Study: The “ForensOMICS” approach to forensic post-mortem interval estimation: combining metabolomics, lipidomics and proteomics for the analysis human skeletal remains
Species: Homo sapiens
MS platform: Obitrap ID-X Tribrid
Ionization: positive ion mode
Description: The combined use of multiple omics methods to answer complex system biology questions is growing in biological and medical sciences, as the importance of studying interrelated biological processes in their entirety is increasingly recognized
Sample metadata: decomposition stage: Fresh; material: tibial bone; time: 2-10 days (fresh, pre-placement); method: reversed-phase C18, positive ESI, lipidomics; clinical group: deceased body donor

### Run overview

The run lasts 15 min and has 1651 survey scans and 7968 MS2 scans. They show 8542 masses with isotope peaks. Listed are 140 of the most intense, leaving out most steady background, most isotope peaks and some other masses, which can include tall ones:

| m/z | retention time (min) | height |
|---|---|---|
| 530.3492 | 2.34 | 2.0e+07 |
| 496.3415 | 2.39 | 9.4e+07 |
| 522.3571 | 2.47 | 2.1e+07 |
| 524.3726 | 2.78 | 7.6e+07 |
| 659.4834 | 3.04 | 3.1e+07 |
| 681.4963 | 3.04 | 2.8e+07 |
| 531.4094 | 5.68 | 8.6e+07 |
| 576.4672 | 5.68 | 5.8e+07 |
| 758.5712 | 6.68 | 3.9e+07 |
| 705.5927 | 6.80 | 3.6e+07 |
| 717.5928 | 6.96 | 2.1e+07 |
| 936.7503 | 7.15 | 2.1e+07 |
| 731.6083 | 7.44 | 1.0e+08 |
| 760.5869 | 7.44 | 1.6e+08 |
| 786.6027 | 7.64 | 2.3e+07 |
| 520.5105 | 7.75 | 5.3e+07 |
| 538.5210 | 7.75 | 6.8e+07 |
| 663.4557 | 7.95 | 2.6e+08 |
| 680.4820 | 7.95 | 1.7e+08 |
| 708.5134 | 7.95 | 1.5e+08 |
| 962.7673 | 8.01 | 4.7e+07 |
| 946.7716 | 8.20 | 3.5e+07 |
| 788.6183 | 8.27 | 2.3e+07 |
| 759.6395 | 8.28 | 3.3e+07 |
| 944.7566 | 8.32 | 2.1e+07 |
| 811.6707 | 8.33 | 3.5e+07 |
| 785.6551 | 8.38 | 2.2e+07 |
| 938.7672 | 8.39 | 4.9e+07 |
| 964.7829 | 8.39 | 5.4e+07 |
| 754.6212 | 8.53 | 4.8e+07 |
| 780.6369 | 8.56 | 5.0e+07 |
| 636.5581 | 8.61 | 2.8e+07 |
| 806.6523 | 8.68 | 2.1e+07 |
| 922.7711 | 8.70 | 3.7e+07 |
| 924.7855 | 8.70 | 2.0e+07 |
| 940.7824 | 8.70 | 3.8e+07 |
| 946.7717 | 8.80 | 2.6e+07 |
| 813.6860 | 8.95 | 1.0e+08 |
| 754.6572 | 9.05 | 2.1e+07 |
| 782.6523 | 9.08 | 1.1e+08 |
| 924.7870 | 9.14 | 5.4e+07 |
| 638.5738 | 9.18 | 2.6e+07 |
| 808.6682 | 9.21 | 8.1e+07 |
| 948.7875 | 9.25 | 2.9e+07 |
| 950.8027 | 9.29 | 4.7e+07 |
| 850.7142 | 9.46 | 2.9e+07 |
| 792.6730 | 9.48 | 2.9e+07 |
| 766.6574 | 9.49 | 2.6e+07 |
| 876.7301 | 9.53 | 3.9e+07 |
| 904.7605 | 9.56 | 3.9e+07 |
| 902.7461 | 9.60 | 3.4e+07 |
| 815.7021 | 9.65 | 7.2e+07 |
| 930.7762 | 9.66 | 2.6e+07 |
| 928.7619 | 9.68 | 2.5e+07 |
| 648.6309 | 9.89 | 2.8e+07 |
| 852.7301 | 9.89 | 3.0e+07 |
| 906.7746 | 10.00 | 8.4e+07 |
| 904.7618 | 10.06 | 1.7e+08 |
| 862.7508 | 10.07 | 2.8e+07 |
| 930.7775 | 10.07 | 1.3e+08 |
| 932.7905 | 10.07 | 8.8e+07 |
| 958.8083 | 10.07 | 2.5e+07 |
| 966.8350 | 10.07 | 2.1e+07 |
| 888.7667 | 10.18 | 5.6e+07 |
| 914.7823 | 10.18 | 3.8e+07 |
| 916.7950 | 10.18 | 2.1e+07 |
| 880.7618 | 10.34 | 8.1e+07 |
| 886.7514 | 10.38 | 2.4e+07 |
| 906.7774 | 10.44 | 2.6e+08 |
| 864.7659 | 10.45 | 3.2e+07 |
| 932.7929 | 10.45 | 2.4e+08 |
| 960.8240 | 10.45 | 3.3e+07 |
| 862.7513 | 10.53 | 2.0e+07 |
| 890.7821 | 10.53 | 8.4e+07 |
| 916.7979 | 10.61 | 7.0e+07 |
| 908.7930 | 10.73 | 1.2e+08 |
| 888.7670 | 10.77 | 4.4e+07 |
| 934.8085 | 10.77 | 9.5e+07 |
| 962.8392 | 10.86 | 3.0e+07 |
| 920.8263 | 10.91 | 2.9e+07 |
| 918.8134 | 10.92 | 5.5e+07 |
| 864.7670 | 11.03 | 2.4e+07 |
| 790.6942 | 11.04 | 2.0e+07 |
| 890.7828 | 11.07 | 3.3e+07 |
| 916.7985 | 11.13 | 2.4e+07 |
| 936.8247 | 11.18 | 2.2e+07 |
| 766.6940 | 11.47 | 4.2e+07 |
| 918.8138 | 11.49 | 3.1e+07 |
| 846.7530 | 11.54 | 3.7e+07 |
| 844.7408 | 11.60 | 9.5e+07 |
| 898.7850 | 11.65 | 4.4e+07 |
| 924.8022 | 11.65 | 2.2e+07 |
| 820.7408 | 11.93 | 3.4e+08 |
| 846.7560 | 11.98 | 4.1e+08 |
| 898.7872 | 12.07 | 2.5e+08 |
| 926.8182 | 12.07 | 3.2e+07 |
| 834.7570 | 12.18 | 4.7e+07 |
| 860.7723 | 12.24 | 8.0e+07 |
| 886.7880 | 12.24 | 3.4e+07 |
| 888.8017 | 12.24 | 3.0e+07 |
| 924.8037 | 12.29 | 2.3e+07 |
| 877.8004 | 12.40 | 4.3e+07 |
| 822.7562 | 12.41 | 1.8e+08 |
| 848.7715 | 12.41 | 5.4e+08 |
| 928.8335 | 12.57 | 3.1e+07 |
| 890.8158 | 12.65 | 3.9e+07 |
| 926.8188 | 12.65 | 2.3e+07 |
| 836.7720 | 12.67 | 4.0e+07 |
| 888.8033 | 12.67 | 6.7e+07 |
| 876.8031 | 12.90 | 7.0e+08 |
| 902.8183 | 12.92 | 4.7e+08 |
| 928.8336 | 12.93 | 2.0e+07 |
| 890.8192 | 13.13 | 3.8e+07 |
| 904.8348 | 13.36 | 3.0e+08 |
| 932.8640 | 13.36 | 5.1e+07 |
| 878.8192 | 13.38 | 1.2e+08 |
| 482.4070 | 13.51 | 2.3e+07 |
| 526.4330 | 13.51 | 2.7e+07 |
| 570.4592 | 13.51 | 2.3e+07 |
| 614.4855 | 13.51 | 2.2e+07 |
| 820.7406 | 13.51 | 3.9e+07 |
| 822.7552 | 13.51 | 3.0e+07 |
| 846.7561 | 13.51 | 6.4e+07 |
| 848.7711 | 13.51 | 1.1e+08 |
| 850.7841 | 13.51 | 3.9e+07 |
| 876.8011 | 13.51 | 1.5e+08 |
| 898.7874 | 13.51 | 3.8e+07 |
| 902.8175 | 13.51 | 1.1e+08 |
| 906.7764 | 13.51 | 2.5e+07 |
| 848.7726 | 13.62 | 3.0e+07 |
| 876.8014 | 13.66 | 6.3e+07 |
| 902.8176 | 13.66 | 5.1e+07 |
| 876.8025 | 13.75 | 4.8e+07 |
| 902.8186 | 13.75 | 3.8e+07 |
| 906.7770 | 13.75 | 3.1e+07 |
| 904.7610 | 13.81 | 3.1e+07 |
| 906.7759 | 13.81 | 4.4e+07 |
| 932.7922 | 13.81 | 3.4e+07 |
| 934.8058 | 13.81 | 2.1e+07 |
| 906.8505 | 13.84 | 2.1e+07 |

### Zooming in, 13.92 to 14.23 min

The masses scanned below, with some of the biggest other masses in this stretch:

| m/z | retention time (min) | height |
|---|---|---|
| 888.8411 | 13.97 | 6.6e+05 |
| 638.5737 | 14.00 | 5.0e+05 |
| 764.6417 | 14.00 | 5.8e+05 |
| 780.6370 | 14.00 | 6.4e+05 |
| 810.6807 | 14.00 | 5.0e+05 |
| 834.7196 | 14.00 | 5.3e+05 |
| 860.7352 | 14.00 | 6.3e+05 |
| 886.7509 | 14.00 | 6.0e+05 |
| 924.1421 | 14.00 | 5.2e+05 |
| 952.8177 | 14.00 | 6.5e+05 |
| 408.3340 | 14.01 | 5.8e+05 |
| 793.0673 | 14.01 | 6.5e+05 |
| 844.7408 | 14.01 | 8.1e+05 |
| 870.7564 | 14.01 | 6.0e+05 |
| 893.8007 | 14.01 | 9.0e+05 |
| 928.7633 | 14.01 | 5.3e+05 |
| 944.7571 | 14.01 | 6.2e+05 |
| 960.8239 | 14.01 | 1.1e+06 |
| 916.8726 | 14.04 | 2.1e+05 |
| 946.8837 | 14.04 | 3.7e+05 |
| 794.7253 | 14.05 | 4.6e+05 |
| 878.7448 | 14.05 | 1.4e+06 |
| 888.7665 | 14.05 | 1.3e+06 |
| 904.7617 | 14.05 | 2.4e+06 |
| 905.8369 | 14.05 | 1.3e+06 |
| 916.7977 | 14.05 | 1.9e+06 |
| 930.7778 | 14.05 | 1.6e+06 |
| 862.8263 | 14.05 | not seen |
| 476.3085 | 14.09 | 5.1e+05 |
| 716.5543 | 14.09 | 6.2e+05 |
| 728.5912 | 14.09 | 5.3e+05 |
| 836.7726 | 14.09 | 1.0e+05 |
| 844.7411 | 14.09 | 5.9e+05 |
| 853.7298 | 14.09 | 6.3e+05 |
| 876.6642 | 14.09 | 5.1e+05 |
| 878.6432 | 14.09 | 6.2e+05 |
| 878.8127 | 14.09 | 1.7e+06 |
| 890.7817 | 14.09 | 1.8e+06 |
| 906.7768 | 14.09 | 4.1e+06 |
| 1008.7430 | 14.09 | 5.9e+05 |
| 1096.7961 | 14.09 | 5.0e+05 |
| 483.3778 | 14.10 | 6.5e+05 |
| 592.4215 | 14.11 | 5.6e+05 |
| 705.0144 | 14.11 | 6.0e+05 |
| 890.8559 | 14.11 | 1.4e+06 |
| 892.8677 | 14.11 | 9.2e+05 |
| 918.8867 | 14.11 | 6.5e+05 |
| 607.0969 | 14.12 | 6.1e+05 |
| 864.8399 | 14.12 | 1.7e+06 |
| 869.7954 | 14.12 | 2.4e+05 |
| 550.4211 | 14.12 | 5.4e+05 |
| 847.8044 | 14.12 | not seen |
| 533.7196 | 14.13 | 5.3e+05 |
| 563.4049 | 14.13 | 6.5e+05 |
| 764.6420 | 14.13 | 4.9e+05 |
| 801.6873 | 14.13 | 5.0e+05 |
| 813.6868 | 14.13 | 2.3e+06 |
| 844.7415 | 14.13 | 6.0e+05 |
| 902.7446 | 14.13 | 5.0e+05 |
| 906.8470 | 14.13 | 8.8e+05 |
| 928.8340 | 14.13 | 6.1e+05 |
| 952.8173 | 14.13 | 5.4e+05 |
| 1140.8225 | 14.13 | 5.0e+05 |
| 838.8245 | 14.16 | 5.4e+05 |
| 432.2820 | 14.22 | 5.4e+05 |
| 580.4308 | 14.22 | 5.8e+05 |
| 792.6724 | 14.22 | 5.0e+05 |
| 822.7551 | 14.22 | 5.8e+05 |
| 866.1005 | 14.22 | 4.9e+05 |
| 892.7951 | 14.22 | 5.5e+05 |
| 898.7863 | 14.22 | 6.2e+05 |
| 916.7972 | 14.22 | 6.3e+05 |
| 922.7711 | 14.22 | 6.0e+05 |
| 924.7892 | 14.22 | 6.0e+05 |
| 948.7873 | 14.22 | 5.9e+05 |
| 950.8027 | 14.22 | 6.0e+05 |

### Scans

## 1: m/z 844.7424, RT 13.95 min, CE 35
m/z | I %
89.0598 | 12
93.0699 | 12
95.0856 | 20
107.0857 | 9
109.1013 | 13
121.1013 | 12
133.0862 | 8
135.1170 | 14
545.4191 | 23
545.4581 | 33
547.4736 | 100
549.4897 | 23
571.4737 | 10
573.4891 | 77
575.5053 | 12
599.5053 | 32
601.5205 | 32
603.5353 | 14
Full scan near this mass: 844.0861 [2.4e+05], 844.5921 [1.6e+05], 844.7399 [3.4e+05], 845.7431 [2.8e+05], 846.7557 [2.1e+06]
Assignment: Likely formula C53H94O6 ([M+NH4]+, ion C53H98NO6+). Confidence 0.94. Class: Glycerolipids.
Peak formulas, by exact mass: 93.0699 = C7H9+; 95.0856 = C7H11+; 107.0857 = C8H11+; 109.1013 = C8H13+; 545.4191 = C34H57O5+; 545.4581 = C35H61O4+; 547.4736 = C35H63O4+; 549.4897 = C35H65O4+; 571.4737 = C37H63O4+; 573.4891 = C37H65O4+; 575.5053 = C37H67O4+; 599.5053 = C39H67O4+; 601.5205 = C39H69O4+; 603.5353 = C39H71O4+

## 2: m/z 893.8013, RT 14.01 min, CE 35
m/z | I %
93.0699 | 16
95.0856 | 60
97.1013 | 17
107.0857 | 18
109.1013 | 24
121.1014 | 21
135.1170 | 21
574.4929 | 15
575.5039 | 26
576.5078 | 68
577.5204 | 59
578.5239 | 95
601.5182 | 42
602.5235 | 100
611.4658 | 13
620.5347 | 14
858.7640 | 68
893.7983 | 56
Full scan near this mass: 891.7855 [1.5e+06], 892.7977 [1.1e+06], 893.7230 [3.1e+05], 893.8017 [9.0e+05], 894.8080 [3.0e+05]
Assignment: Composition C55H106NO7+; not identified further. What was isolated is the M+1 isotope of that ion.

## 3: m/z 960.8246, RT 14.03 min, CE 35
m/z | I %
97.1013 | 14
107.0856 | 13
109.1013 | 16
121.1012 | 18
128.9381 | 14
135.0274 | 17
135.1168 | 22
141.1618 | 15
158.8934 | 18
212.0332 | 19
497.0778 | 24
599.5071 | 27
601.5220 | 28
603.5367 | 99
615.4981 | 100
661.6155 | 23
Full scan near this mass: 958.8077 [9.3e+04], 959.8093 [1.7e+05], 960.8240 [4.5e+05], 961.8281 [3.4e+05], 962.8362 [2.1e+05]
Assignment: Best ion formula, uncertain: C59H110NO8+.
Peak formulas, by exact mass: 97.1013 = C7H13+; 107.0856 = C8H11+; 109.1013 = C8H13+; 601.5220 = C39H69O4+; 603.5367 = C39H71O4+; 615.4981 = C39H67O5+; 661.6155 = C43H81O4+

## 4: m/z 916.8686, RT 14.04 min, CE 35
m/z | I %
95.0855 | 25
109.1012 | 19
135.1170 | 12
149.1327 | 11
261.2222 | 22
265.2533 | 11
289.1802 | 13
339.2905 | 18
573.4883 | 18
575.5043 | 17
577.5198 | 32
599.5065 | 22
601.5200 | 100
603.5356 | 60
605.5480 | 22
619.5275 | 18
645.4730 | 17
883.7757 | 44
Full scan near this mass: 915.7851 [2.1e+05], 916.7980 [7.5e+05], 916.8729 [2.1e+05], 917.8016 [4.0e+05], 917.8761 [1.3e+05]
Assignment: Composition C59H114NO5+; not identified further. Confidence 0.92. Class: Glycerolipids. This scan alone may not settle the call. The spectrum may be mixed.
Peak formulas, by exact mass: 95.0855 = C7H11+; 109.1012 = C8H13+; 149.1327 = C11H17+; 261.2222 = C18H29O+; 265.2533 = C18H33O+; 289.1802 = C18H25O3+; 339.2905 = C21H39O3+; 575.5043 = C37H67O4+; 577.5198 = C37H69O4+; 603.5356 = C39H71O4+; 619.5275 = C39H71O5+

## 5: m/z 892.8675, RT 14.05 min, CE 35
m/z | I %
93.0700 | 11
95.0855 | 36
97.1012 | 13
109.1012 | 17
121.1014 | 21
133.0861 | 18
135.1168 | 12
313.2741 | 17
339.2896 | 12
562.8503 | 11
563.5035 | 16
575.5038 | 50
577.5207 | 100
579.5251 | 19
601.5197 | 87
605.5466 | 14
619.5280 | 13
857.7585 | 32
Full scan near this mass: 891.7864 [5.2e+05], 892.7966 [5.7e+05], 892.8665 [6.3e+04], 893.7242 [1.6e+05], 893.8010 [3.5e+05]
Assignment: Best ion formula, uncertain: C57H114NO5+. This scan alone may not settle the call. Some main peaks are unassigned, so the spectrum may be mixed. The spectrum may be mixed.

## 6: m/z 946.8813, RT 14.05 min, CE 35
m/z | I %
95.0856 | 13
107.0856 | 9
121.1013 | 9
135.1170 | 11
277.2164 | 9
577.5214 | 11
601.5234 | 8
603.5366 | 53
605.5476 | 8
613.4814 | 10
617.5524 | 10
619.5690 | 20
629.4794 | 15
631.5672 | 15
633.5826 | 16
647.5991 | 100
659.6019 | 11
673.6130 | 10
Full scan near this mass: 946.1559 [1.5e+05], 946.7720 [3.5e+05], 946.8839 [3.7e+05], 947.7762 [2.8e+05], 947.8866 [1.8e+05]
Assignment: Likely formula C60H112O6 ([M+NH4]+, ion C60H116NO6+). Confidence 0.98. Class: Glycerolipids.
Peak formulas, by exact mass: 95.0856 = C7H11+; 107.0856 = C8H11+; 277.2164 = C18H29O2+; 577.5214 = C37H69O4+; 603.5366 = C39H71O4+; 617.5524 = C40H73O4+; 619.5690 = C40H75O4+; 631.5672 = C41H75O4+; 633.5826 = C41H77O4+; 647.5991 = C42H79O4+; 673.6130 = C44H81O4+

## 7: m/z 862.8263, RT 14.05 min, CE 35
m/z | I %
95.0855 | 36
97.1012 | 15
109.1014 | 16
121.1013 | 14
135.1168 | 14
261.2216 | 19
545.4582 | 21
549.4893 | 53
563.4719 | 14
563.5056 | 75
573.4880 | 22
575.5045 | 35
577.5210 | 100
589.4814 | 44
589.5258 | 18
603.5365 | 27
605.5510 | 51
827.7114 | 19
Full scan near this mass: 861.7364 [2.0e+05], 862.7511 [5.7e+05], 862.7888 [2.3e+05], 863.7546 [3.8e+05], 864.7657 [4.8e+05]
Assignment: Likely formula C55H104O5 ([M+NH4]+, ion C55H108NO5+). Confidence 0.78. Class: Glycerolipids. This scan alone may not settle the call.
Peak formulas, by exact mass: 95.0855 = C7H11+; 97.1012 = C7H13+; 109.1014 = C8H13+; 261.2216 = C18H29O+; 549.4893 = C35H65O4+; 563.5056 = C36H67O4+; 577.5210 = C37H69O4+; 605.5510 = C39H73O4+

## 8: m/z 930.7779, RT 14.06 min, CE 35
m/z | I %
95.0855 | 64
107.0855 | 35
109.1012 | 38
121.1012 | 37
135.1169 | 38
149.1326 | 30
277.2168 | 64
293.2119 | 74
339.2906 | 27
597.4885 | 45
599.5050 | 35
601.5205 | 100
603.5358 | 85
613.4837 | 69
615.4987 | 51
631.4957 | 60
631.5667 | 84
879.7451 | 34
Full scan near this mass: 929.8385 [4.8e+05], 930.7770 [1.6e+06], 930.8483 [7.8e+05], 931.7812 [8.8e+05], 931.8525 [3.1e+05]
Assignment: Best ion formula, uncertain: C57H104NO8+.
Peak formulas, by exact mass: 95.0855 = C7H11+; 107.0855 = C8H11+; 109.1012 = C8H13+; 149.1326 = C11H17+; 277.2168 = C18H29O2+; 293.2119 = C18H29O3+; 339.2906 = C21H39O3+; 597.4885 = C39H65O4+; 599.5050 = C39H67O4+; 601.5205 = C39H69O4+; 603.5358 = C39H71O4+; 613.4837 = C39H65O5+; 615.4987 = C39H67O5+; 631.4957 = C39H67O6+; 631.5667 = C41H75O4+

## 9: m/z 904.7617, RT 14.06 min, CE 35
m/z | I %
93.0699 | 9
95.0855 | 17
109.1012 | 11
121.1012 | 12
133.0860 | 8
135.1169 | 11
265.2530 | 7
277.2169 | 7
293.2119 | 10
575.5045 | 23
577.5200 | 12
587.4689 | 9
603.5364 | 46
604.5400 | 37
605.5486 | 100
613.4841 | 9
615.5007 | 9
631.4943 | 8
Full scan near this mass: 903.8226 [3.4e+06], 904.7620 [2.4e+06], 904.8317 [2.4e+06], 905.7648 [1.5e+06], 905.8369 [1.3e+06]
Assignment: Best ion formula, uncertain: C55H102NO8+. Confidence 0.56. The spectrum may be mixed.
Peak formulas, by exact mass: 93.0699 = C7H9+; 95.0855 = C7H11+; 109.1012 = C8H13+; 265.2530 = C18H33O+; 277.2169 = C18H29O2+; 293.2119 = C18H29O3+; 575.5045 = C37H67O4+; 577.5200 = C37H69O4+; 587.4689 = C37H63O5+; 603.5364 = C39H71O4+; 605.5486 = C39H73O4+; 615.5007 = C39H67O5+; 631.4943 = C39H67O6+

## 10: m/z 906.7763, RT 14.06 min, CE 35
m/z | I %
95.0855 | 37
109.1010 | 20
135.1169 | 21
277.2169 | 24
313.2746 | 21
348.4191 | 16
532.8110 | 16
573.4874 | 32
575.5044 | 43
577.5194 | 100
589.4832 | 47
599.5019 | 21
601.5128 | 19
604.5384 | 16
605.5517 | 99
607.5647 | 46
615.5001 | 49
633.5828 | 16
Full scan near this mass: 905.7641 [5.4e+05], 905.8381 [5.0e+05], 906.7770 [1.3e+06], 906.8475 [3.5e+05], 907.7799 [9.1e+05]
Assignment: Best ion formula, uncertain: C55H104NO8+.
Peak formulas, by exact mass: 95.0855 = C7H11+; 109.1010 = C8H13+; 277.2169 = C18H29O2+; 313.2746 = C19H37O3+; 573.4874 = C37H65O4+; 575.5044 = C37H67O4+; 577.5194 = C37H69O4+; 589.4832 = C37H65O5+; 605.5517 = C39H73O4+; 607.5647 = C39H75O4+; 633.5828 = C41H77O4+

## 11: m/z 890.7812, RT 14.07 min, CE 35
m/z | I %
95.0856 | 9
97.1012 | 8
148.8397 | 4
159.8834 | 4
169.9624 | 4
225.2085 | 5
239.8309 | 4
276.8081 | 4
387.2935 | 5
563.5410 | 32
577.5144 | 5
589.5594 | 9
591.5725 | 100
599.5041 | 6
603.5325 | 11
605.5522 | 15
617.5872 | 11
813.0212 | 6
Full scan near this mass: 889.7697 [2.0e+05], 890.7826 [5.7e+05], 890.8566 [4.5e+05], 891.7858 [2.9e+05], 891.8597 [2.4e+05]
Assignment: Likely formula C55H100O7 ([M+NH4]+, ion C55H104NO7+). Confidence 0.89. Class: Glycerolipids. This scan alone may not settle the call.
Peak formulas, by exact mass: 95.0856 = C7H11+; 97.1012 = C7H13+; 563.5410 = C37H71O3+; 591.5725 = C39H75O3+; 605.5522 = C39H73O4+; 617.5872 = C41H77O3+

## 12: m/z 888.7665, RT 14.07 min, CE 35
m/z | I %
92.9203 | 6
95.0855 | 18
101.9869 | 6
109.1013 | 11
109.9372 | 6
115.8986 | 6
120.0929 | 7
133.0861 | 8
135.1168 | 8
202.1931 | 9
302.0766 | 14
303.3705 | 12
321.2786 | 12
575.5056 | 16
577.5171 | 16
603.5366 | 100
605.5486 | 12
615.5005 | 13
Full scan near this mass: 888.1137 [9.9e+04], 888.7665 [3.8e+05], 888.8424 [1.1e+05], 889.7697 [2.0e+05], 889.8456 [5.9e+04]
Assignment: Best ion formula, uncertain: C55H102NO7+.
Peak formulas, by exact mass: 95.0855 = C7H11+; 109.1013 = C8H13+; 321.2786 = C21H37O2+; 575.5056 = C37H67O4+; 577.5171 = C37H69O4+; 603.5366 = C39H71O4+; 605.5486 = C39H73O4+; 615.5005 = C39H67O5+

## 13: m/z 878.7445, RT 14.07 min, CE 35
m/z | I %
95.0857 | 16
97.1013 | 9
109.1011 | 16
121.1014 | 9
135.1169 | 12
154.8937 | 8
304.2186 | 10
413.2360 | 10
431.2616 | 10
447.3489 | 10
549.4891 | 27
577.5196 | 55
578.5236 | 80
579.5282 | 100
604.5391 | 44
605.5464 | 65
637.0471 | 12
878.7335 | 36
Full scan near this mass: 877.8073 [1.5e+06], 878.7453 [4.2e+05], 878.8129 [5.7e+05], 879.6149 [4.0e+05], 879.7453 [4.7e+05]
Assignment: Fragments with one fitting formula: 109.1011 C8H13+, 97.1013 C7H13+, 95.0857 C7H11+. The spectrum may be mixed.

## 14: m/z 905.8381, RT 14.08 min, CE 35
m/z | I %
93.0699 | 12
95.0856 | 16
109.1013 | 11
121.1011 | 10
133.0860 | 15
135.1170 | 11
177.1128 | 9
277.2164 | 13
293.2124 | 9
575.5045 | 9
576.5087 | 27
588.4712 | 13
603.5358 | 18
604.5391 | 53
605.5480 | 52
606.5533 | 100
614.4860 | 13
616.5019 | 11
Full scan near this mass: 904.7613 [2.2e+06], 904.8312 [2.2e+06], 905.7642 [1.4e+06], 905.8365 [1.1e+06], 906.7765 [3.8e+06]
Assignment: Composition C57H110NO6+; not identified further. What was isolated is the M+1 isotope of that ion. The spectrum may be mixed.

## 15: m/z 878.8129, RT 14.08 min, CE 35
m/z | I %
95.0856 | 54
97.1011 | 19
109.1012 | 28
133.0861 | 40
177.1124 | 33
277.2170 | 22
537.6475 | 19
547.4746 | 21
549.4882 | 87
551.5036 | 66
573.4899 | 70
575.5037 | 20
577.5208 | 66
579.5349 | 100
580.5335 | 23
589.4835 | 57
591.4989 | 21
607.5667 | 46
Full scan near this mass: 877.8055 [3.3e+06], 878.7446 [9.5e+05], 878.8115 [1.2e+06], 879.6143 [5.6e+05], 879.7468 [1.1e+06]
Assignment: Best ion formula, uncertain: C55H106NO6+. The spectrum may be mixed.

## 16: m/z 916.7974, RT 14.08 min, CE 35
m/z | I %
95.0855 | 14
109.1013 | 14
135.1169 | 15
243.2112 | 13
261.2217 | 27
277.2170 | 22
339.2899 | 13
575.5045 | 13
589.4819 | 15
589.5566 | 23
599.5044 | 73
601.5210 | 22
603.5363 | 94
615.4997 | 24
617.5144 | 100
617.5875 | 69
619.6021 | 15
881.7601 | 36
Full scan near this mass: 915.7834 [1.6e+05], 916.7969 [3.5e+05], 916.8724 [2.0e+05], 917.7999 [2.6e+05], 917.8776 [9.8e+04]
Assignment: Likely formula C57H102O7 ([M+NH4]+, ion C57H106NO7+). Confidence 0.91. Class: Glycerolipids.
Peak formulas, by exact mass: 95.0855 = C7H11+; 109.1013 = C8H13+; 243.2112 = C18H27+; 261.2217 = C18H29O+; 277.2170 = C18H29O2+; 339.2899 = C21H39O3+; 575.5045 = C37H67O4+; 589.4819 = C37H65O5+; 589.5566 = C39H73O3+; 599.5044 = C39H67O4+; 601.5210 = C39H69O4+; 603.5363 = C39H71O4+; 615.4997 = C39H67O5+; 617.5144 = C39H69O5+; 617.5875 = C41H77O3+; 619.6021 = C41H79O3+; 881.7601 = C57H101O6+

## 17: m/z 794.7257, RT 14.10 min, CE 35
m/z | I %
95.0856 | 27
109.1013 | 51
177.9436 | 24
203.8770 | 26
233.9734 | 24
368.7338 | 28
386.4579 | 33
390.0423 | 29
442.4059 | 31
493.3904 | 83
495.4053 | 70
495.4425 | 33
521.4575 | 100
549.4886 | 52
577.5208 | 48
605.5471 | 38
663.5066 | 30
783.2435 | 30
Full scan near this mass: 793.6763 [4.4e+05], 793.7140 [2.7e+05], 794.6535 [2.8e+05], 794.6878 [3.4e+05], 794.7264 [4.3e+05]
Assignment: Best ion formula, uncertain: C49H96NO6+. Confidence 0.80. Class: Glycerolipids. The spectrum may be mixed.
Peak formulas, by exact mass: 95.0856 = C7H11+; 109.1013 = C8H13+; 495.4053 = C30H55O5+; 495.4425 = C31H59O4+; 521.4575 = C33H61O4+; 549.4886 = C35H65O4+; 577.5208 = C37H69O4+

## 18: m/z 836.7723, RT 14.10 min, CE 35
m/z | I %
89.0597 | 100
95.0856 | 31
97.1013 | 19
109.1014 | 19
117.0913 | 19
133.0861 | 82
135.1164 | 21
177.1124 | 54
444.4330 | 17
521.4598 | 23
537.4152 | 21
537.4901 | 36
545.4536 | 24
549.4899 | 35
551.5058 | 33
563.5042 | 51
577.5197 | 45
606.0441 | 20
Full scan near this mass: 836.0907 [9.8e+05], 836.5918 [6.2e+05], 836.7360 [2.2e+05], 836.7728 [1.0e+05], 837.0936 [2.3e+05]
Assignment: Likely formula C52H98O6 ([M+NH4]+, ion C52H102NO6+). Confidence 0.97.
Peak formulas, by exact mass: 95.0856 = C7H11+; 97.1013 = C7H13+; 109.1014 = C8H13+; 117.0913 = C6H13O2+; 444.4330 = C31H56O+•; 537.4901 = C34H65O4+; 549.4899 = C35H65O4+; 551.5058 = C35H67O4+; 563.5042 = C36H67O4+; 577.5197 = C37H69O4+

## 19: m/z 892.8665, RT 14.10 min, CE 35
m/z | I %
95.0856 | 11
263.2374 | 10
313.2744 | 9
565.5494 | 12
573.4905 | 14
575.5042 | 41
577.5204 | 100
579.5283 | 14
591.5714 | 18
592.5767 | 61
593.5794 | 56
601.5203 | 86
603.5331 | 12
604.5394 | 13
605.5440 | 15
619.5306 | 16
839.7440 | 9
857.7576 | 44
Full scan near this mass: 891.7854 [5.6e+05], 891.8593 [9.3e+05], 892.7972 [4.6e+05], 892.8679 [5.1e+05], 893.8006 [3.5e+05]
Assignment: Best ion formula, uncertain: C57H112NO5+. What was isolated is the M+2 isotope of that ion.

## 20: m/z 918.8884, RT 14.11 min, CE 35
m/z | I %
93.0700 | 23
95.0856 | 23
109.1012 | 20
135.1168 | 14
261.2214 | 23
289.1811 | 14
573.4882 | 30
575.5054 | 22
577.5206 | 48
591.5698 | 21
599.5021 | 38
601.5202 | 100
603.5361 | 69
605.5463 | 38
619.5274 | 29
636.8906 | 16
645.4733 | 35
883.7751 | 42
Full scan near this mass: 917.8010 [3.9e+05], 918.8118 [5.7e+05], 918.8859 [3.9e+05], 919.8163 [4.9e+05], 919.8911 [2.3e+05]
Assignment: Best ion formula, uncertain: C59H116NO5+. Some main peaks are unassigned, so the spectrum may be mixed. The spectrum may be mixed.

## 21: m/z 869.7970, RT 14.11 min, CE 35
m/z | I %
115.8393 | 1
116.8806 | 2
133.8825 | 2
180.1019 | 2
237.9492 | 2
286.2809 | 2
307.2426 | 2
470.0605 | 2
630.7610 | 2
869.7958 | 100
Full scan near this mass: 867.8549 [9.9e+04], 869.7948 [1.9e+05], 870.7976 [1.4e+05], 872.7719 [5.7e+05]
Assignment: Composition C55H106NaO5+; not identified further. This ion alone may not settle the call.

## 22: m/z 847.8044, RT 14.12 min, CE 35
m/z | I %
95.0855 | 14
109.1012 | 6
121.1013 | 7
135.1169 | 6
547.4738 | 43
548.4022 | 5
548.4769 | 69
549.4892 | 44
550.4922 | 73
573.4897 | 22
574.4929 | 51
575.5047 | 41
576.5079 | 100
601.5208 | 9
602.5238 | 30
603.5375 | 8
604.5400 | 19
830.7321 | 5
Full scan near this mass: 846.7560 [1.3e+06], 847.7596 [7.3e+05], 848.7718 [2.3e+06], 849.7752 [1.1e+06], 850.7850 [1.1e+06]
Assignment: Fragments with one fitting formula: 109.1012 C8H13+, 95.0855 C7H11+.

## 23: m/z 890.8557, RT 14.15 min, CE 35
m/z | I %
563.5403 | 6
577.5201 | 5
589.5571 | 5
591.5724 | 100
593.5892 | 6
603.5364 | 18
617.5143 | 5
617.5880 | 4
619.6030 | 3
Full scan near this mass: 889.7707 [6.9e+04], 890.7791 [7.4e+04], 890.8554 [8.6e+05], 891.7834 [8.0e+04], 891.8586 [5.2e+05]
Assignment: Likely formula C57H108O5 ([M+NH4]+, ion C57H112NO5+). Confidence 0.97. Class: Glycerolipids.
Peak formulas, by exact mass: 563.5403 = C37H71O3+; 577.5201 = C37H69O4+; 589.5571 = C39H73O3+; 591.5724 = C39H75O3+; 593.5892 = C39H77O3+; 617.5880 = C41H77O3+

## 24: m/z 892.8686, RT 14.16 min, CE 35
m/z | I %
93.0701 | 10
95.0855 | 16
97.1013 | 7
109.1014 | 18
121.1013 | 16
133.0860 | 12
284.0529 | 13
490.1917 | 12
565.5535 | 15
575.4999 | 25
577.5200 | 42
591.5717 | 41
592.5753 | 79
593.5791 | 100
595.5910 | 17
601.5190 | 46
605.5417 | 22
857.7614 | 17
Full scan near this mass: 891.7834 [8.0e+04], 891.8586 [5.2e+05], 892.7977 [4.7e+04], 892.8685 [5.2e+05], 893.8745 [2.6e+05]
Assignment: Best ion formula, uncertain: C57H114NO5+. This scan alone may not settle the call.

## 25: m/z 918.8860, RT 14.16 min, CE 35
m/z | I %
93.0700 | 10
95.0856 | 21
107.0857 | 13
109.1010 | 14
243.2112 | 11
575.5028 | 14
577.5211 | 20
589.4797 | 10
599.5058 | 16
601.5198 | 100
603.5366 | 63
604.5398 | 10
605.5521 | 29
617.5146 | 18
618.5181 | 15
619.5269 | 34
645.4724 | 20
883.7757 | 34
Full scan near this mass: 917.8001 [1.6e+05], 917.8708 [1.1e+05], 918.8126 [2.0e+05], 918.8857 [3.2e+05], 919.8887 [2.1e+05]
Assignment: Best ion formula, uncertain: C59H116NO5+. Some main peaks are unassigned, so the spectrum may be mixed.

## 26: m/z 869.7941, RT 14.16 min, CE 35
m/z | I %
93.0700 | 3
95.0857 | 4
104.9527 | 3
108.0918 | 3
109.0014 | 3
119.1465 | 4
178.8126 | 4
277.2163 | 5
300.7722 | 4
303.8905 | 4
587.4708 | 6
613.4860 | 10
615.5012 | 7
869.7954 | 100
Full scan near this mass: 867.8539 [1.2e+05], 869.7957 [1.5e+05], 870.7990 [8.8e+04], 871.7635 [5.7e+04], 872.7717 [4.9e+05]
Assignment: Composition C55H106NaO5+; not identified further. This ion alone may not settle the call.

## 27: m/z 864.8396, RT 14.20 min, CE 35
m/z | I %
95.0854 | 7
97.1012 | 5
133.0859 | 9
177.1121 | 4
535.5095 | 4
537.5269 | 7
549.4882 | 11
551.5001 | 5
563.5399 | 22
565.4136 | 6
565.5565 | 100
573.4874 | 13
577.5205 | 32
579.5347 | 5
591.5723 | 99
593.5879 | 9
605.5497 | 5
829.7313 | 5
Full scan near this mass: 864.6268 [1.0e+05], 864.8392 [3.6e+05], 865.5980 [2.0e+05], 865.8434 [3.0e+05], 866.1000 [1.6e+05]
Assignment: Best ion formula, uncertain: C55H110NO5+.
Peak formulas, by exact mass: 95.0854 = C7H11+; 97.1012 = C7H13+; 535.5095 = C35H67O3+; 563.5399 = C37H71O3+; 565.5565 = C37H73O3+; 579.5347 = C37H71O4+; 591.5723 = C39H75O3+; 593.5879 = C39H77O3+

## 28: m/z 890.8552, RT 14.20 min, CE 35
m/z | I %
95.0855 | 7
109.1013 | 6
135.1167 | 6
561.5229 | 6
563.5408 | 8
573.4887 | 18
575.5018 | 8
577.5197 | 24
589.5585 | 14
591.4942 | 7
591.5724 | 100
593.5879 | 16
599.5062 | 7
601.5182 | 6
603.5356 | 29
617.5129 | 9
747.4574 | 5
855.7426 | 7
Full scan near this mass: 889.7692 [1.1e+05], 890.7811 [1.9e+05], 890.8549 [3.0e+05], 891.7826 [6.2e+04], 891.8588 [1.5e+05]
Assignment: Likely formula C57H108O5 ([M+NH4]+, ion C57H112NO5+). Confidence 0.90. Class: Glycerolipids.
Peak formulas, by exact mass: 95.0855 = C7H11+; 109.1013 = C8H13+; 561.5229 = C37H69O3+; 563.5408 = C37H71O3+; 577.5197 = C37H69O4+; 591.5724 = C39H75O3+; 593.5879 = C39H77O3+

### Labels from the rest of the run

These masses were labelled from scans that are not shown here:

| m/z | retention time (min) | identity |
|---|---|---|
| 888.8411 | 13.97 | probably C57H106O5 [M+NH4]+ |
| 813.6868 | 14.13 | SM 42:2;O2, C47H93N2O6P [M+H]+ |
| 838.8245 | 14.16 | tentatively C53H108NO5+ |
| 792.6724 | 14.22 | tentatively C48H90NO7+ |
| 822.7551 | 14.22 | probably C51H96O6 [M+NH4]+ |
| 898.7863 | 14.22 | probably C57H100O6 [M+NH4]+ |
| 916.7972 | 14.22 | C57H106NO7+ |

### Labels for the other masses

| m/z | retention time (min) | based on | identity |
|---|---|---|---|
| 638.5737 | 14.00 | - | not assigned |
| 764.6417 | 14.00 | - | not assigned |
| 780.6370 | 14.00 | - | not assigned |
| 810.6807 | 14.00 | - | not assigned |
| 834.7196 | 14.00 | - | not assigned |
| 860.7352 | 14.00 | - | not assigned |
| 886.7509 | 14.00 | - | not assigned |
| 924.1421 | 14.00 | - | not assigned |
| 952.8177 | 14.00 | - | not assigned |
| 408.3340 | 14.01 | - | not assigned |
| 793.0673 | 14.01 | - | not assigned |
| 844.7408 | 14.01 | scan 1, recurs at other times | probably C53H94O6 [M+NH4]+ (perhaps background, or a peak's tail) |
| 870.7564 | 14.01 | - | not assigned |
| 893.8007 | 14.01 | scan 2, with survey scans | probably an isotope peak of 892.7968 |
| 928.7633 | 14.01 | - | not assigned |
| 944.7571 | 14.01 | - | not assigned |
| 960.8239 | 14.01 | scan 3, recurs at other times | tentatively C59H110NO8+ (perhaps background, or a peak's tail) |
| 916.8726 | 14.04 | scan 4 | probably C59H114NO5+ (the spectrum may be mixed) |
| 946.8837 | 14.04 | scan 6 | probably C60H112O6 [M+NH4]+ |
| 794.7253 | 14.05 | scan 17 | tentatively C49H96NO6+ (the spectrum may be mixed) |
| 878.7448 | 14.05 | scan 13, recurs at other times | not assigned (perhaps background, or a peak's tail) |
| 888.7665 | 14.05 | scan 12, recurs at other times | tentatively C55H102NO7+ (perhaps background, or a peak's tail) |
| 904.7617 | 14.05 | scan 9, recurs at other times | tentatively C55H102NO8+ (the spectrum may be mixed) (perhaps background, or a peak's tail) |
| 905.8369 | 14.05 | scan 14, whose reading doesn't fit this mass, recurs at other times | not assigned (perhaps background, or a peak's tail) |
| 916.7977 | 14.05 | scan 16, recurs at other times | probably C57H102O7 [M+NH4]+ (perhaps background, or a peak's tail) |
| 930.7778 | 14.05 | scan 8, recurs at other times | tentatively C57H104NO8+ (perhaps background, or a peak's tail) |
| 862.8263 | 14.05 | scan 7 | probably C55H104O5 [M+NH4]+ (not in the survey scan, so doubtful) |
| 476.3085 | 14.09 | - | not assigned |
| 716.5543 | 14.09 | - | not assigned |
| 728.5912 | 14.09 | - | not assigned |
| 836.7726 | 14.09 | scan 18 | probably C52H98O6 [M+NH4]+ |
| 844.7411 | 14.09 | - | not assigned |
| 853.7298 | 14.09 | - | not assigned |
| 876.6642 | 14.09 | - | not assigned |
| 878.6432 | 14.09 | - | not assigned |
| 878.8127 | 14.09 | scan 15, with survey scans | probably an isotope peak of 876.8023 |
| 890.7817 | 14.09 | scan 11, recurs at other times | probably C55H100O7 [M+NH4]+ (perhaps background, or a peak's tail) |
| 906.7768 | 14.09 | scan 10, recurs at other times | tentatively C55H104NO8+ (perhaps background, or a peak's tail) |
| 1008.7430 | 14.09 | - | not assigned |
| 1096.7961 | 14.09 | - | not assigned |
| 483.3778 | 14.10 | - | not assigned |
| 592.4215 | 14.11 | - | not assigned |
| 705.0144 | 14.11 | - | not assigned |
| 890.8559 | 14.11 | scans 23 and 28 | probably C57H108O5 [M+NH4]+ |
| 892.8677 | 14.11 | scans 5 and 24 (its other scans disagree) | tentatively C57H114NO5+ (the spectrum may be mixed) |
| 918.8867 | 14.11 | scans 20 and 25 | tentatively C59H116NO5+ (the spectrum may be mixed) |
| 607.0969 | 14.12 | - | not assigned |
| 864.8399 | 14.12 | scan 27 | tentatively C55H110NO5+ |
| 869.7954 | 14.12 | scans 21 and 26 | probably C55H106NaO5+ |
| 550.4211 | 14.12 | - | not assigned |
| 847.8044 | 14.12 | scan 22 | not assigned |
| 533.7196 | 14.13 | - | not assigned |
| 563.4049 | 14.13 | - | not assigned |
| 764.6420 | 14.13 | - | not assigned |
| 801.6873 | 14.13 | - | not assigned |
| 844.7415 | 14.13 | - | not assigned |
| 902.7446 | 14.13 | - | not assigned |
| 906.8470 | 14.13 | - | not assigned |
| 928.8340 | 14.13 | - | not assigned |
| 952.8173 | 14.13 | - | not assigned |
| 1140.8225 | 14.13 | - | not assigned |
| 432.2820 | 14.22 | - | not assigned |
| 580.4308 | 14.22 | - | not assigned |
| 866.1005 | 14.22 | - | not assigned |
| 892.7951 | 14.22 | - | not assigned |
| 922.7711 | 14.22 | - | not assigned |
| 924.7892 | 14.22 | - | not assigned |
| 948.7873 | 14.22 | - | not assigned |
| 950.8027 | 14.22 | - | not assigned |